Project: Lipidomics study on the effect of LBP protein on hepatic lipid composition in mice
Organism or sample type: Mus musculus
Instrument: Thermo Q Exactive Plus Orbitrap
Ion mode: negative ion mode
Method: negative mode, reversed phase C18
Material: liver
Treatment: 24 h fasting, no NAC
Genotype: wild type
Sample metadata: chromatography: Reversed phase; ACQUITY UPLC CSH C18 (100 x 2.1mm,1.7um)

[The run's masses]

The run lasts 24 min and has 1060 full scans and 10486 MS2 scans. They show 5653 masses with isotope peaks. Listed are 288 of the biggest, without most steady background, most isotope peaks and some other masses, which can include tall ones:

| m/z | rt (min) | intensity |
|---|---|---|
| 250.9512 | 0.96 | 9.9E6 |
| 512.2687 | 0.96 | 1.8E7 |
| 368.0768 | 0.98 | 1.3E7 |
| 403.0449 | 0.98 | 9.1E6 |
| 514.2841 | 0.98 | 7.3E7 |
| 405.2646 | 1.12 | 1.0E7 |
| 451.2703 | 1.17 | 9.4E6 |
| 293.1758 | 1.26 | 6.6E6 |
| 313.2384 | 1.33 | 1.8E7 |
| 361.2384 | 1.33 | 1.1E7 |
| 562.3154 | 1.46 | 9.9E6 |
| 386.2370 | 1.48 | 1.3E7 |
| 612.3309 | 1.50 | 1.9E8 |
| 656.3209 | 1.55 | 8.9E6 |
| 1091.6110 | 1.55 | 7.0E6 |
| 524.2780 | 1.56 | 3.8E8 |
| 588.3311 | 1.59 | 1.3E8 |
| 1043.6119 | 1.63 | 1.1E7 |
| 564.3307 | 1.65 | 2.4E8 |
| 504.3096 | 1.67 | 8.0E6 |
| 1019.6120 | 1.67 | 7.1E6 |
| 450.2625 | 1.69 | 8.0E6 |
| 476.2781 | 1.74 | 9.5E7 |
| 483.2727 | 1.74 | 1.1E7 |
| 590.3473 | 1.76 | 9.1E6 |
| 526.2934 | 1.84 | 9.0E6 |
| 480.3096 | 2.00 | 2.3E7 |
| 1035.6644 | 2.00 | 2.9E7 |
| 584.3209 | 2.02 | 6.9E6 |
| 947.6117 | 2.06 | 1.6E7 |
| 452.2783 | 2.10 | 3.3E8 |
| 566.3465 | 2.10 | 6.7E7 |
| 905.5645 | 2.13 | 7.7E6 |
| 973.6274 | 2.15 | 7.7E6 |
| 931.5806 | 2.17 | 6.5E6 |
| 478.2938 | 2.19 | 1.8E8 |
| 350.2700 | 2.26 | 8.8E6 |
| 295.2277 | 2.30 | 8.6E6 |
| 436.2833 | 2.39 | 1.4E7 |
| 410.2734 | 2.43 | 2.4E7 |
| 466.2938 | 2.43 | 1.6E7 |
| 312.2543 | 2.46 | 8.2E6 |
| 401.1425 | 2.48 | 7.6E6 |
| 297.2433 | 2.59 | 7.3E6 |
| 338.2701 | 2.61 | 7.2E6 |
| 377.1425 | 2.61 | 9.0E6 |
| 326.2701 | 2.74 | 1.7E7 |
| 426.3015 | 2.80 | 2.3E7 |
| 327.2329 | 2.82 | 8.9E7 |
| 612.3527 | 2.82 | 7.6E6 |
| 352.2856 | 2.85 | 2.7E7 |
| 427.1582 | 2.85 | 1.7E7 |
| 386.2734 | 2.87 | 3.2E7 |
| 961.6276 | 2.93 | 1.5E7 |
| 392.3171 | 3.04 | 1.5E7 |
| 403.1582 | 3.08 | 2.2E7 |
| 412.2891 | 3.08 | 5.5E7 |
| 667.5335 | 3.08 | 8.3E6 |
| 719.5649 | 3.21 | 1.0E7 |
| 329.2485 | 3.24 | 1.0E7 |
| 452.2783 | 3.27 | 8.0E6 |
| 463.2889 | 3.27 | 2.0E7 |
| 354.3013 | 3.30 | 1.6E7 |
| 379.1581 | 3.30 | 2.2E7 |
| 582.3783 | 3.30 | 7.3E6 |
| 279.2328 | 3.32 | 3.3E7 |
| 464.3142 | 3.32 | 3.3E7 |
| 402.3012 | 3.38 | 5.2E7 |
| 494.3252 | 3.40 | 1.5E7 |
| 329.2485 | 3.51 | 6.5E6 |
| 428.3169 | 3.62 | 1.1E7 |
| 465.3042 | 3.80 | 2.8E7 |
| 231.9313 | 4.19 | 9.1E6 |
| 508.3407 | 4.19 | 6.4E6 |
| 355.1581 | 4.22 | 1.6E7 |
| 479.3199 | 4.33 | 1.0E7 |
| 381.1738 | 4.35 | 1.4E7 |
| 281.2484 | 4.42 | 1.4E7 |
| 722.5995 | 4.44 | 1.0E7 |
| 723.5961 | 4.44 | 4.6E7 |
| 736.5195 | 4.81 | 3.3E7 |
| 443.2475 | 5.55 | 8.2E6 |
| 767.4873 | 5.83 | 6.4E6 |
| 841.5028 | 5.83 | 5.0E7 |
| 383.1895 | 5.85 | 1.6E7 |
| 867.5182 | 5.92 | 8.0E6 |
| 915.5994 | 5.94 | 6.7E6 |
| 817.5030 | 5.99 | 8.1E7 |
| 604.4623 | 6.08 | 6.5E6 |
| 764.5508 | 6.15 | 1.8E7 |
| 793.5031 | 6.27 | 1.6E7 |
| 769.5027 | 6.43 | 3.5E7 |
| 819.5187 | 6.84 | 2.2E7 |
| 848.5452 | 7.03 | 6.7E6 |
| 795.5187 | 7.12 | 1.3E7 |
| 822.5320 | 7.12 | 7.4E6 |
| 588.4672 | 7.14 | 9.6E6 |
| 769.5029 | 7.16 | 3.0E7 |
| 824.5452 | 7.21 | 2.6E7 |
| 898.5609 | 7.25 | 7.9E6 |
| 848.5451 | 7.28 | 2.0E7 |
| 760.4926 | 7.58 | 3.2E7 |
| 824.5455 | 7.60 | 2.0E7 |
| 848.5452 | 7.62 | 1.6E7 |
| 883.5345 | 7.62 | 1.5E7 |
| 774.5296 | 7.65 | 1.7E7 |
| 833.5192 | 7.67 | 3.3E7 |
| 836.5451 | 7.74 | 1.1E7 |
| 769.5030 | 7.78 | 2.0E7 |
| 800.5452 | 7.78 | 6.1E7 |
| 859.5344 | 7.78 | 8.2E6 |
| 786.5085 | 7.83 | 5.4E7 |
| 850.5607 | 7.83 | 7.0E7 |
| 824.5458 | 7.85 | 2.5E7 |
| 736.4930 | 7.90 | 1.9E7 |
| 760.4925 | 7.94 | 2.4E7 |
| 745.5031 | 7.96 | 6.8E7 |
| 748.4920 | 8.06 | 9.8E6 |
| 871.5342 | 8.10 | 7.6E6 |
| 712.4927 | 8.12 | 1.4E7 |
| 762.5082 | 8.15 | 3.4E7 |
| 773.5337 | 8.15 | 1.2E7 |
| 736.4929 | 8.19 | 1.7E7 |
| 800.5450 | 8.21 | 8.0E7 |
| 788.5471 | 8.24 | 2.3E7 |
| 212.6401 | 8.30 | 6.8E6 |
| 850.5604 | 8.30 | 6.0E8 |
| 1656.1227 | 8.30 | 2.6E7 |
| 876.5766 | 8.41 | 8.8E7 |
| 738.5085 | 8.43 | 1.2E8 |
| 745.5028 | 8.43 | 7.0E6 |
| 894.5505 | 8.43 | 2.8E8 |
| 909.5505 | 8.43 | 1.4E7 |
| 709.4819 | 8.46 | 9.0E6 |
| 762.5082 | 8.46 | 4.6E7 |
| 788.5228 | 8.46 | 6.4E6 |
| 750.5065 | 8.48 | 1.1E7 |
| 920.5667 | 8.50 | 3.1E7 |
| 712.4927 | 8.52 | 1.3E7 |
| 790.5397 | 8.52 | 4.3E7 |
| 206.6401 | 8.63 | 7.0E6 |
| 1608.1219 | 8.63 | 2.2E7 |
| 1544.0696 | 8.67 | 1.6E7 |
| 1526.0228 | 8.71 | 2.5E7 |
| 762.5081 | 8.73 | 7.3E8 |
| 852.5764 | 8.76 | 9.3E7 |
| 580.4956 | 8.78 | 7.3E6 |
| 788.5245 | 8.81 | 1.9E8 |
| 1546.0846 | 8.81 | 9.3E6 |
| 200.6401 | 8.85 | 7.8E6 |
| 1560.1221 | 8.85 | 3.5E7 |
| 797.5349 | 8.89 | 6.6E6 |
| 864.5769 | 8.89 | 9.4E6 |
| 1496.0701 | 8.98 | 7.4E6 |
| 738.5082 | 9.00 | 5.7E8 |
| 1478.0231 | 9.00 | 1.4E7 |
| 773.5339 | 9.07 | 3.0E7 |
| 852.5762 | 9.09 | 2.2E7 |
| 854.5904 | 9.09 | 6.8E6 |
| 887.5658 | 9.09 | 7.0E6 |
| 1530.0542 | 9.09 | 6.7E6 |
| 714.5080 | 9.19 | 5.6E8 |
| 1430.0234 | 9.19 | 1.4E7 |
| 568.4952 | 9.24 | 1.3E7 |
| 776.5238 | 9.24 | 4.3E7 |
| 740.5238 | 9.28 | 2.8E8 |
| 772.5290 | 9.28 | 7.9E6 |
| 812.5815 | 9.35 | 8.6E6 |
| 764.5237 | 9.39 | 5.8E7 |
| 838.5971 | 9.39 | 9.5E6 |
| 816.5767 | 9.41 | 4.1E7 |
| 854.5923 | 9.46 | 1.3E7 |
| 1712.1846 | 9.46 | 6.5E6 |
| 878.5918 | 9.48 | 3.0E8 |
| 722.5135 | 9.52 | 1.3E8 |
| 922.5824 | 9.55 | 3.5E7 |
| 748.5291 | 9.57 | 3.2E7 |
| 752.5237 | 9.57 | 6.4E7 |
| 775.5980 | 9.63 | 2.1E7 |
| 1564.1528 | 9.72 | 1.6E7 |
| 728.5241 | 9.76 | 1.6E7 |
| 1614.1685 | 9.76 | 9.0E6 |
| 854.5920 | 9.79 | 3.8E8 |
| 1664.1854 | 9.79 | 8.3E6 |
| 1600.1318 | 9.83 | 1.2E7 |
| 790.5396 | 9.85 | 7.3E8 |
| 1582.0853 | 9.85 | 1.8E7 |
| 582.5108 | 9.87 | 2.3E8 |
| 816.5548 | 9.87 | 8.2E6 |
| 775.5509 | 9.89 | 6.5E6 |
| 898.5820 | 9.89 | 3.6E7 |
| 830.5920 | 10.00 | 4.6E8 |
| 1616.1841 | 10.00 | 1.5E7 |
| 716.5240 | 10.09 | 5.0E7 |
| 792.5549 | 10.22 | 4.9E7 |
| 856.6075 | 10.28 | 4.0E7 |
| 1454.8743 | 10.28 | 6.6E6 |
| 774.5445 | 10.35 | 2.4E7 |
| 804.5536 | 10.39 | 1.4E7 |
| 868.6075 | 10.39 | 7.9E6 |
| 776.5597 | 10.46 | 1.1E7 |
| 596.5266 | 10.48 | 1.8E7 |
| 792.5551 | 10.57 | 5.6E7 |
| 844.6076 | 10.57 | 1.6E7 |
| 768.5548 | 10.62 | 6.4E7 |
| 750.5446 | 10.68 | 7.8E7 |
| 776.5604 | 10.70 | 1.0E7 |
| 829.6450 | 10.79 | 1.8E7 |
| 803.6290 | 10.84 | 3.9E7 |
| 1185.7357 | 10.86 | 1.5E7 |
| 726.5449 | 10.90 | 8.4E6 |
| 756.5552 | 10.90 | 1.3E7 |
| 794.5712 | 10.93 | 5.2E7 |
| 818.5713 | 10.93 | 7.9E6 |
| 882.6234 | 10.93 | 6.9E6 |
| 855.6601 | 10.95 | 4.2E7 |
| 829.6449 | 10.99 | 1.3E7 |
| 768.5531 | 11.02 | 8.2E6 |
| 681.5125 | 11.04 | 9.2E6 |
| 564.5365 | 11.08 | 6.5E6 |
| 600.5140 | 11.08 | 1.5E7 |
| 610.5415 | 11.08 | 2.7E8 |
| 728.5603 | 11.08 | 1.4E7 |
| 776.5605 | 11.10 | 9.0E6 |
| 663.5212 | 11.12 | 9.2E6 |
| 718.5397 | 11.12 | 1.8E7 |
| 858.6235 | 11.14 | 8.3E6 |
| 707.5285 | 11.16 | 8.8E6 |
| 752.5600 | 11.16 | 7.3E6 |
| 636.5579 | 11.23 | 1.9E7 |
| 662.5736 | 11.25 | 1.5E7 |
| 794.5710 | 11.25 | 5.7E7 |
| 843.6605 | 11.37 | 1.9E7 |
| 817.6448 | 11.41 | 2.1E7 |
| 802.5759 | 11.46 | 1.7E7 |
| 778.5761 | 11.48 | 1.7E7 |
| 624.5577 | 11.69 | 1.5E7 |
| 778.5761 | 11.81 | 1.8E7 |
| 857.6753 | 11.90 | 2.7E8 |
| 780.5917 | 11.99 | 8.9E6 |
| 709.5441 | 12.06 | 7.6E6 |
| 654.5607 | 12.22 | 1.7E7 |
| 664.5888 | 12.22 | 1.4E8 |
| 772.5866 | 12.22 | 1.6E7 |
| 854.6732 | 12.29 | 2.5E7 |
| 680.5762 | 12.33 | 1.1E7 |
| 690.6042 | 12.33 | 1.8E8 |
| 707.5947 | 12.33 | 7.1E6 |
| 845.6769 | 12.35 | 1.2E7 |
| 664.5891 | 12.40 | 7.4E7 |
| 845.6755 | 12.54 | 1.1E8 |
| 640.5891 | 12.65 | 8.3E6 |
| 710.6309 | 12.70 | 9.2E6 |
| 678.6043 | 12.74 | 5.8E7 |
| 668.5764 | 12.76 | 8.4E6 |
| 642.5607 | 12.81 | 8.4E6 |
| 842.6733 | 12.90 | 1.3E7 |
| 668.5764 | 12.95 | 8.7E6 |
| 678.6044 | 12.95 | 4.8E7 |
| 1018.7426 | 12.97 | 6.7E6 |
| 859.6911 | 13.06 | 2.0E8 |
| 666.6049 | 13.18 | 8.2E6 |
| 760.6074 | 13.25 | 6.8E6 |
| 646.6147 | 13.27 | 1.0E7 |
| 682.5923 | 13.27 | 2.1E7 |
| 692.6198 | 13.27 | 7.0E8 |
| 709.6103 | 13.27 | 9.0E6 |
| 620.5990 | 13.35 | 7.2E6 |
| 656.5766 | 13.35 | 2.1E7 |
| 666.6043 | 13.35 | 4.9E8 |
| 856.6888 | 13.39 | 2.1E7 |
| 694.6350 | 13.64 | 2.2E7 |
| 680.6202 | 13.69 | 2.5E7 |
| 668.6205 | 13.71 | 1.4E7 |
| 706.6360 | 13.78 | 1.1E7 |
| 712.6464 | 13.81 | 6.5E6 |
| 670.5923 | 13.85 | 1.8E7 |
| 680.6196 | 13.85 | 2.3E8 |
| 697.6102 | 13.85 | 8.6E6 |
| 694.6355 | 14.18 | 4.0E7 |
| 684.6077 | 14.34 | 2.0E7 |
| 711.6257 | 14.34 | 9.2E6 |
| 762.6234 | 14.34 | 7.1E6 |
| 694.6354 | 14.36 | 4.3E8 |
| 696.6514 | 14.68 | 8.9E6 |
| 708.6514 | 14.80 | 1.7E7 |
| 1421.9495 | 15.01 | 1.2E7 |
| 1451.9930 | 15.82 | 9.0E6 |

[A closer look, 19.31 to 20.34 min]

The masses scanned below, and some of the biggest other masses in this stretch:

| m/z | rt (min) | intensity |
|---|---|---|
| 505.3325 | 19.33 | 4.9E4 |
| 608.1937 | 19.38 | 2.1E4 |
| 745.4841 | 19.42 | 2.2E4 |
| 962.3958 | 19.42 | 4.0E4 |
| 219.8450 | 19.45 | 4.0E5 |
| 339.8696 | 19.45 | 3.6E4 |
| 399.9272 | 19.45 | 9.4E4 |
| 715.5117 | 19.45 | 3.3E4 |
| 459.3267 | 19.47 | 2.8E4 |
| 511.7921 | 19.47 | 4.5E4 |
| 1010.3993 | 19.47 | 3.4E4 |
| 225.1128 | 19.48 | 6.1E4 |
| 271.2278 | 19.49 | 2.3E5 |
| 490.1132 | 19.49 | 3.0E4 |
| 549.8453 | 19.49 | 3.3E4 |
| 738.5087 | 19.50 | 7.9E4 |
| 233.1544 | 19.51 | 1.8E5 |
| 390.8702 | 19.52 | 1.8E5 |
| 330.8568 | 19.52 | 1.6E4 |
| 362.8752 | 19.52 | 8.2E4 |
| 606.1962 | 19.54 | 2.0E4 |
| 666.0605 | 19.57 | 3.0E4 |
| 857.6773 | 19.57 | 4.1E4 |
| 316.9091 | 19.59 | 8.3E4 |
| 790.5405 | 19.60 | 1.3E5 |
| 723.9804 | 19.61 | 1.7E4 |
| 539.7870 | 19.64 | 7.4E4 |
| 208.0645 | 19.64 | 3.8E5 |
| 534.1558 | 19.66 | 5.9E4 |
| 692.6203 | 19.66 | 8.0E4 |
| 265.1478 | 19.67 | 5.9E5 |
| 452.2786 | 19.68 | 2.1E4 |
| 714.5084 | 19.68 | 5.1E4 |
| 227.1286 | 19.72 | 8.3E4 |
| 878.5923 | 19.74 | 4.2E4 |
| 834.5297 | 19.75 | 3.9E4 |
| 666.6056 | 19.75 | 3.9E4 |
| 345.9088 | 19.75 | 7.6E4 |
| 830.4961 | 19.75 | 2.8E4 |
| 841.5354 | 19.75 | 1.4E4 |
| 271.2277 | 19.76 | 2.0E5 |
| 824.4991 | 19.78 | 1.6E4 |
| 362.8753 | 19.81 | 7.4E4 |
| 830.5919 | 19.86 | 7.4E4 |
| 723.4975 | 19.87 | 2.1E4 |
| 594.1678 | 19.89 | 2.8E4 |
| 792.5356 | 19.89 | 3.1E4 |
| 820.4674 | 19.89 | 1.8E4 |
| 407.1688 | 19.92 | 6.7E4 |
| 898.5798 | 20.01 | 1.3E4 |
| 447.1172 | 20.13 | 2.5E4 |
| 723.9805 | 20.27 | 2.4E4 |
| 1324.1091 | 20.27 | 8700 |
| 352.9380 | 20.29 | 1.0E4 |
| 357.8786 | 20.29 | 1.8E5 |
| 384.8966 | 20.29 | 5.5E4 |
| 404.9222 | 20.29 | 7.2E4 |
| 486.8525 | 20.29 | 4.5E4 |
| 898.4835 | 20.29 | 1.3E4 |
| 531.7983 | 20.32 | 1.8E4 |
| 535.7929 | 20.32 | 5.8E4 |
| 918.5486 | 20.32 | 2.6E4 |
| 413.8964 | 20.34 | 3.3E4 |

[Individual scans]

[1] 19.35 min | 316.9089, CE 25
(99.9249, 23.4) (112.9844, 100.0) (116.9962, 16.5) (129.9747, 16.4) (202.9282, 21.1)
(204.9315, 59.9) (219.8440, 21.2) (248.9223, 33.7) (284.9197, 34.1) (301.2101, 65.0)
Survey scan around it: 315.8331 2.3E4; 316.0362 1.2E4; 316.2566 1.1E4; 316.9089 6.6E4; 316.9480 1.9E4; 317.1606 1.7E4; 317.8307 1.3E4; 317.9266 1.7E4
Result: Reads as inorganic or metal-containing ion.

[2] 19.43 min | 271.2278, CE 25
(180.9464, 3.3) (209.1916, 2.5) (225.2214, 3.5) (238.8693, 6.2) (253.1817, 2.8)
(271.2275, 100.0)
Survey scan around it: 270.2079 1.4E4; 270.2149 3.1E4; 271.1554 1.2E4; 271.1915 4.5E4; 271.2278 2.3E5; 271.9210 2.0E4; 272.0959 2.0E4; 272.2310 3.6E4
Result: Tentative composition C16H31O3-.

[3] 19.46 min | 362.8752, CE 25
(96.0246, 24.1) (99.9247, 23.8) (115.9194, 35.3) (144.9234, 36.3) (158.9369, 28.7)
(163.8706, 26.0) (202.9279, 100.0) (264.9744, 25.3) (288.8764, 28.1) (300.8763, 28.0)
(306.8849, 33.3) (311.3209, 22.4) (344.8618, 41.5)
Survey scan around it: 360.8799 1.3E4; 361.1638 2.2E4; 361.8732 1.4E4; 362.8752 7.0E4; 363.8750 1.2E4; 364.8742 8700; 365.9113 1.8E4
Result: Reads as inorganic or metal-containing ion.

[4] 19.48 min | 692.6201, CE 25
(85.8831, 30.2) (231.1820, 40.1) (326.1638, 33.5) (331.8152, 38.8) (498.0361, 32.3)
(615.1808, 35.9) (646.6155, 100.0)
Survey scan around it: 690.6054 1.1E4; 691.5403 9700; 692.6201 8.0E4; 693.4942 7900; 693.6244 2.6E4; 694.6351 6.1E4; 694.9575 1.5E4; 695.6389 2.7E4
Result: Tentative composition C43H82NO5-. Some main peaks are unassigned, so the spectrum may be mixed.

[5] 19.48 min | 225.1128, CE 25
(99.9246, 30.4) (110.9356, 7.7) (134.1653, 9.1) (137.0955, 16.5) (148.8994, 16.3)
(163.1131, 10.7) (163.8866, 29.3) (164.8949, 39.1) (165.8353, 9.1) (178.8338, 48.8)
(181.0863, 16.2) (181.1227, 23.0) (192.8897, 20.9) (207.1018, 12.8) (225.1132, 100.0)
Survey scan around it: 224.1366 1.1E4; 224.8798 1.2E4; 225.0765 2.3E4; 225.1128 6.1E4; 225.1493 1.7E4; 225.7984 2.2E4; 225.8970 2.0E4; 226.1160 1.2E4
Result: Mass differences fit H2O to 207.1018, CO2 to 181.1227. Formula: undetermined. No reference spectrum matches.

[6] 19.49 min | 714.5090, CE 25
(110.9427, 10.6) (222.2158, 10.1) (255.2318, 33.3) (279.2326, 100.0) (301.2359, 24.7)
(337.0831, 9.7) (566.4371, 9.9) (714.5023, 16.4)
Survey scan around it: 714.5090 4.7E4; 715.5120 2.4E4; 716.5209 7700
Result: C39H73NO8P-; most likely C39H74NO8P as [M-H]-. No structure assigned.
Peak formulas, by exact mass:
255.2318 C16H31O2-
279.2326 C18H31O2-
714.5023 C39H73NO8P- precursor

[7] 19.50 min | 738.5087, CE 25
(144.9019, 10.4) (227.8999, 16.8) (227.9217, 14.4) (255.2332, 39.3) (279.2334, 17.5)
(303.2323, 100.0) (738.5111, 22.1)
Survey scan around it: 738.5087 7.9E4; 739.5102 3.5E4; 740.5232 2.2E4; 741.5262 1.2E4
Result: C41H73NO8P-; most likely C41H74NO8P as [M-H]-. No structure assigned.
Peak formulas, by exact mass:
255.2332 C16H31O2-
279.2334 C18H31O2-
303.2323 C20H31O2-
738.5111 C41H73NO8P- precursor

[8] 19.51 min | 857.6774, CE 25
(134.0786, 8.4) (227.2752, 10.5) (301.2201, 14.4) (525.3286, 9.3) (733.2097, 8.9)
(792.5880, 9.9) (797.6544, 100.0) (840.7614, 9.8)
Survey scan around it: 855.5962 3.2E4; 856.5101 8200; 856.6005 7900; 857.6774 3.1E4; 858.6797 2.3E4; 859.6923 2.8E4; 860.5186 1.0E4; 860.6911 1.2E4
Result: Probably SM 41:2;O2, C46H91N2O6P, as [M+CH3COO]-. A better scan would help confirm this.
Peak formulas, by exact mass:
227.2752 C16H35-
797.6544 C46H90N2O6P- loss of C2H4O2

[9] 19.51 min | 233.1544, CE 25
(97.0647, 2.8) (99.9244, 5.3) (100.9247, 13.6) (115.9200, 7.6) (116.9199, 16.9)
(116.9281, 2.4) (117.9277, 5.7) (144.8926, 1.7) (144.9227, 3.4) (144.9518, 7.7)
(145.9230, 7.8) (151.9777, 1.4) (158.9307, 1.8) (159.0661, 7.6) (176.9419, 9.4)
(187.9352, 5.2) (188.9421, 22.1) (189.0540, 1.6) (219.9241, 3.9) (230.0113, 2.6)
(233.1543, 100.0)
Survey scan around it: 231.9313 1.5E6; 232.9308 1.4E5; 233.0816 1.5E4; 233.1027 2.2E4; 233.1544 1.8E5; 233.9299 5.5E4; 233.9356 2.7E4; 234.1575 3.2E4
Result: Reads as inorganic or metal-containing ion. The spectrum may be mixed.

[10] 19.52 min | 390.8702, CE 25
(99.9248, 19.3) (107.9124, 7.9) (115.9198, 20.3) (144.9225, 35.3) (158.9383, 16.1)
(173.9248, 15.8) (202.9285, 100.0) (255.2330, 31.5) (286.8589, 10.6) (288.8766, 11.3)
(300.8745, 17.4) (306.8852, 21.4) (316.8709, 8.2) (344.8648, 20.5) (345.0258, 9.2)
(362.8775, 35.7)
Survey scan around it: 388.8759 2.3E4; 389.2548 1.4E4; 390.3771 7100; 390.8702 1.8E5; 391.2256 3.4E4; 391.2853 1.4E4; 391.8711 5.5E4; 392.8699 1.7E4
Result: Reads as inorganic or metal-containing ion.

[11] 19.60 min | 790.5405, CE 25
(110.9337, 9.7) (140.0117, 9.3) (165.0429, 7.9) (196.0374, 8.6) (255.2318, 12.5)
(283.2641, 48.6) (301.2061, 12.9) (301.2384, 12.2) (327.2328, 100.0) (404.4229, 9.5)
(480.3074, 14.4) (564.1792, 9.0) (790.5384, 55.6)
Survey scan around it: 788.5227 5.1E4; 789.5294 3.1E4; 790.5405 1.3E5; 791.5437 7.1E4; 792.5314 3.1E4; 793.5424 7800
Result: Fragments are those of a phosphatidylethanolamine. Mass fits PE 18:0_22:6, C45H78NO8P, as [M-H]-.
Peak formulas, by exact mass:
140.0117 C2H7NO4P-
196.0374 C5H11NO5P-
255.2318 C16H31O2-
283.2641 C18H35O2-
301.2384 C17H33O4-
327.2328 C22H31O2-
790.5384 C45H77NO8P- precursor

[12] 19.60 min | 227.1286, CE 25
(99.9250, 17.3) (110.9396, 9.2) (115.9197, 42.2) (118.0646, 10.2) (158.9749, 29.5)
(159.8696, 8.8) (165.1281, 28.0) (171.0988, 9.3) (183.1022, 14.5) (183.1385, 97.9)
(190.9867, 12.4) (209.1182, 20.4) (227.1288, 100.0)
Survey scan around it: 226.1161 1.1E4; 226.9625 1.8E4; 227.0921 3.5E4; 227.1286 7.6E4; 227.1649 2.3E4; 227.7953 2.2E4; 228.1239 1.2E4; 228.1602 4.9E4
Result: A weak lead: FA 12:2;O2, C12H20O4, [M-H]-. The spectrum may be mixed.
Peak formulas, by exact mass:
165.1281 C11H17O- loss of CH2O3
183.1022 C10H15O3- loss of C2H4O
183.1385 C11H19O2- loss of CO2
209.1182 C12H17O3- loss of H2O
227.1288 C12H19O4- precursor

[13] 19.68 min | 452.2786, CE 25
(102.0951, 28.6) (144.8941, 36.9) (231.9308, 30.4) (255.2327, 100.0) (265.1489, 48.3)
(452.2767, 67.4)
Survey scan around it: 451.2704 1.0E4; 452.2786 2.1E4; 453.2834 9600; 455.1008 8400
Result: A weak lead: LPE 16:0, C21H44NO7P, [M-H]-.

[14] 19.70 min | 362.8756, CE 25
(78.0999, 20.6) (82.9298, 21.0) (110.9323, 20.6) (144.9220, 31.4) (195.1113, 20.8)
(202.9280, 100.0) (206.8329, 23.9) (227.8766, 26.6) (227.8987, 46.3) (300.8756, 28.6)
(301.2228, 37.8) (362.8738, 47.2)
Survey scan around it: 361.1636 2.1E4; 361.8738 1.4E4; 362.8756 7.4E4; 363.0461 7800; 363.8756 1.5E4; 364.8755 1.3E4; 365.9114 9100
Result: Reads as inorganic or metal-containing ion.

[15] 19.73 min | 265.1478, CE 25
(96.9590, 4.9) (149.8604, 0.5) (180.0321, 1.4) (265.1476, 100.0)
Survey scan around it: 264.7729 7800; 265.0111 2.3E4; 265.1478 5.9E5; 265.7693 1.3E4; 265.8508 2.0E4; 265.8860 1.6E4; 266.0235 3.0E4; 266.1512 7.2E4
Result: Tentative composition C12H25O4S-.

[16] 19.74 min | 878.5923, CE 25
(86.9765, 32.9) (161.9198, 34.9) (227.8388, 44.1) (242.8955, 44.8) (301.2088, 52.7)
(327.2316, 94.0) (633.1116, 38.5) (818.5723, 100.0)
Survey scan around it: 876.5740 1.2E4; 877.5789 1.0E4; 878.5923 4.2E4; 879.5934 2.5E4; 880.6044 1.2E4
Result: Tentative composition C49H85NO10P-.

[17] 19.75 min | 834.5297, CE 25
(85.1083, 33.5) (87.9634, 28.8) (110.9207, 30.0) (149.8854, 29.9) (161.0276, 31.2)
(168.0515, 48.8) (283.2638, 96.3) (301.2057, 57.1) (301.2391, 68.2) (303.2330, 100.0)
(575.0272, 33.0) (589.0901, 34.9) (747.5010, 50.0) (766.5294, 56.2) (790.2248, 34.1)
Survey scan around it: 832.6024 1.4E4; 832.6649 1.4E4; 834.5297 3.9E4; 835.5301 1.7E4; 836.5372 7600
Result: Tentative composition C46H77NO10P-.

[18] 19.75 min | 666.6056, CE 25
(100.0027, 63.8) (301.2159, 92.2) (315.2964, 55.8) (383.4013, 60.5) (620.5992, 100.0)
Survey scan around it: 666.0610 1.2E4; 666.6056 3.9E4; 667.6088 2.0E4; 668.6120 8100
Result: Tentative composition C41H80NO5-.

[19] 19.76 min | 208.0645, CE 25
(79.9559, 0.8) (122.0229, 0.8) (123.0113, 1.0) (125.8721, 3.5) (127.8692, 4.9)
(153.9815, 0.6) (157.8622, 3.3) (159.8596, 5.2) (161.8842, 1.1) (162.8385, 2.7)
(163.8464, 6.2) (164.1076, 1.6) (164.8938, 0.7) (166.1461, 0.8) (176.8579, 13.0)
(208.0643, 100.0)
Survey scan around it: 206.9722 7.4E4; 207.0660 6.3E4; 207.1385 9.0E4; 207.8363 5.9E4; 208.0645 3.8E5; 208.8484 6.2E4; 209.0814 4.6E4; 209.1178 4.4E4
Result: Reads as inorganic or metal-containing ion.

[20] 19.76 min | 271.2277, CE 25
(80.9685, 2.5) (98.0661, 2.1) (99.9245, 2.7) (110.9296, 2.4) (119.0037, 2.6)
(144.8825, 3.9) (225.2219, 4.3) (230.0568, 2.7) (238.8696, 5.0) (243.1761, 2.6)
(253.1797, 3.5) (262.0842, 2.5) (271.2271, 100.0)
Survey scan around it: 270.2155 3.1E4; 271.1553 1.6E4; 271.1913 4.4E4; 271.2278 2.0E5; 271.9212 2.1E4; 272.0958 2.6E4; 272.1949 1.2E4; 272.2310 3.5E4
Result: Ion formula C16H31O3-; adduct and structure open. A better scan would help confirm this.

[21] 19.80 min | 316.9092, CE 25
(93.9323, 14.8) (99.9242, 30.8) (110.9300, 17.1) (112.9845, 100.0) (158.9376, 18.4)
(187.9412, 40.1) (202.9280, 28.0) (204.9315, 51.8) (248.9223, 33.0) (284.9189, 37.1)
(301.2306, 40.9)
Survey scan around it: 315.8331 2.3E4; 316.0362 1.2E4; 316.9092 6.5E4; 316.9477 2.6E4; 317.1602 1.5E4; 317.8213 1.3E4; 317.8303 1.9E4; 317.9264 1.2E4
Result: Reads as inorganic or metal-containing ion.

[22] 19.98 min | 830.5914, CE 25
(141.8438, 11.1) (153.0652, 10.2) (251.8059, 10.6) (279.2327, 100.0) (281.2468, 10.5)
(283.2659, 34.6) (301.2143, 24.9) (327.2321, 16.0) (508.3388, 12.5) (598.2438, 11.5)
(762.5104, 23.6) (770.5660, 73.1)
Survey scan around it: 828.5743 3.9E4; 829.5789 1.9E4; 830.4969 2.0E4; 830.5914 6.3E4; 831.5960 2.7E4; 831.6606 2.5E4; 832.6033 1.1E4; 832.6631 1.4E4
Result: Ion formula C45H85NO10P-; adduct and structure open. A better scan would help confirm this.

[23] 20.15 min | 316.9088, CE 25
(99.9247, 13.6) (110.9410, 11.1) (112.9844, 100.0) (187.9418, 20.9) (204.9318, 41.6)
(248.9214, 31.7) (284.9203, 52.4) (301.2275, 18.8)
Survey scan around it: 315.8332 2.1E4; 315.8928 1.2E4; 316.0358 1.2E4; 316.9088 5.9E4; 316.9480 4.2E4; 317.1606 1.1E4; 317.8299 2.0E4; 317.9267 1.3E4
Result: Reads as inorganic or metal-containing ion. The spectrum may be mixed.

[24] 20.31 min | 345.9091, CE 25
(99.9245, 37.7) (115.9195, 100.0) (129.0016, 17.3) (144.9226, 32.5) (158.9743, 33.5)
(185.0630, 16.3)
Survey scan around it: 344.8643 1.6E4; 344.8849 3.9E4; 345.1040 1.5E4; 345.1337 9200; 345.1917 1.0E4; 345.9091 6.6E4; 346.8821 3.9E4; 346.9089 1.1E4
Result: Reads as inorganic or metal-containing ion.

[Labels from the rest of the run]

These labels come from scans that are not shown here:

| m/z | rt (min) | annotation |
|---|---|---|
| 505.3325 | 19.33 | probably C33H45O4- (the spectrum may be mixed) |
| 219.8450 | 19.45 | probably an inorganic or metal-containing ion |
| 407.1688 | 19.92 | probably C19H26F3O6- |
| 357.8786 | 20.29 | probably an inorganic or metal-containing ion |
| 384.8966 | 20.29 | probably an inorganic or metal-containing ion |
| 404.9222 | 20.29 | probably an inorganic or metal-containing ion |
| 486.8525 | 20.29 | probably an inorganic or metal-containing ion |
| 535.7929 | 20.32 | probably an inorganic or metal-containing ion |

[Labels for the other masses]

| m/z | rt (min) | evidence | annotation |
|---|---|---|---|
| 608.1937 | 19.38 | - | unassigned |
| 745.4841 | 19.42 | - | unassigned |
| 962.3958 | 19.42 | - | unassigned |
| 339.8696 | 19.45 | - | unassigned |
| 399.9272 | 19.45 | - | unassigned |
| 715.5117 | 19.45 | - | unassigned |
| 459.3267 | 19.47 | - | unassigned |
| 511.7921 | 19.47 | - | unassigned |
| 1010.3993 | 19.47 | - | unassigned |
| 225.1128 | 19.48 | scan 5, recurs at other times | unassigned (perhaps background, or a peak's tail) |
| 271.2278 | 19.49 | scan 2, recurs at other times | tentatively C16H31O3- (perhaps background, or a peak's tail) |
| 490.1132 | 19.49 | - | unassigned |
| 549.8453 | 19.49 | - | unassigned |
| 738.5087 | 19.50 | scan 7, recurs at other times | probably C41H74NO8P [M-H]- (perhaps background, or a peak's tail) |
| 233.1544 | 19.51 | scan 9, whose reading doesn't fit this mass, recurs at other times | unassigned (perhaps background, or a peak's tail) |
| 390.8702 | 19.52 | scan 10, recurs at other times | probably an inorganic or metal-containing ion (perhaps background, or a peak's tail) |
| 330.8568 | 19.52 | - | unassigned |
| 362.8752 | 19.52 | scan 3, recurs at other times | probably an inorganic or metal-containing ion (perhaps background, or a peak's tail) |
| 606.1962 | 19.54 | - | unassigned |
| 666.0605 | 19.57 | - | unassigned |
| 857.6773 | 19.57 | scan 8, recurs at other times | likely SM 41:2;O2, C46H91N2O6P [M+CH3COO]- (perhaps background, or a peak's tail) |
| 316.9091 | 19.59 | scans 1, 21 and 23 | probably an inorganic or metal-containing ion |
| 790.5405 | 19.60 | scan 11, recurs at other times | PE 18:0_22:6, C45H78NO8P [M-H]- (perhaps background, or a peak's tail) |
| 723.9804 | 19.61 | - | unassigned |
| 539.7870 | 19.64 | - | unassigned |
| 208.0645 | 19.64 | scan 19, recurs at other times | probably an inorganic or metal-containing ion (perhaps background, or a peak's tail) |
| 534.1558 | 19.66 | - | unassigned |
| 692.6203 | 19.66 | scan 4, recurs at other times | tentatively C43H82NO5- (the spectrum may be mixed) (perhaps background, or a peak's tail) |
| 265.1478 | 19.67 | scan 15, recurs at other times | tentatively C12H25O4S- (perhaps background, or a peak's tail) |
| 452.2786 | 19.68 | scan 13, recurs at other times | tentatively LPE 16:0, C21H44NO7P [M-H]- (perhaps background, or a peak's tail) |
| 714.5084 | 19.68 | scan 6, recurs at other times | probably C39H74NO8P [M-H]- (perhaps background, or a peak's tail) |
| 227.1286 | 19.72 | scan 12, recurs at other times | tentatively FA 12:2;O2, C12H20O4 [M-H]- (the spectrum may be mixed) (perhaps background, or a peak's tail) |
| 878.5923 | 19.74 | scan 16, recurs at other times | tentatively C49H85NO10P- (perhaps background, or a peak's tail) |
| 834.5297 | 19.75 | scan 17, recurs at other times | tentatively C46H77NO10P- (perhaps background, or a peak's tail) |
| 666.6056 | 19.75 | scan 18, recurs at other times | tentatively C41H80NO5- (perhaps background, or a peak's tail) |
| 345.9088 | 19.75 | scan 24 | probably an inorganic or metal-containing ion |
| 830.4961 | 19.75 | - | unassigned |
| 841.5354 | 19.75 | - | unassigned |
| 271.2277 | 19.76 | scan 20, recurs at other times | probably C16H31O3- (perhaps background, or a peak's tail) |
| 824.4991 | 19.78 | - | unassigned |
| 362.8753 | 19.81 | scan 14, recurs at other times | probably an inorganic or metal-containing ion (perhaps background, or a peak's tail) |
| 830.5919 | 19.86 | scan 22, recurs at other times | probably C45H85NO10P- (perhaps background, or a peak's tail) |
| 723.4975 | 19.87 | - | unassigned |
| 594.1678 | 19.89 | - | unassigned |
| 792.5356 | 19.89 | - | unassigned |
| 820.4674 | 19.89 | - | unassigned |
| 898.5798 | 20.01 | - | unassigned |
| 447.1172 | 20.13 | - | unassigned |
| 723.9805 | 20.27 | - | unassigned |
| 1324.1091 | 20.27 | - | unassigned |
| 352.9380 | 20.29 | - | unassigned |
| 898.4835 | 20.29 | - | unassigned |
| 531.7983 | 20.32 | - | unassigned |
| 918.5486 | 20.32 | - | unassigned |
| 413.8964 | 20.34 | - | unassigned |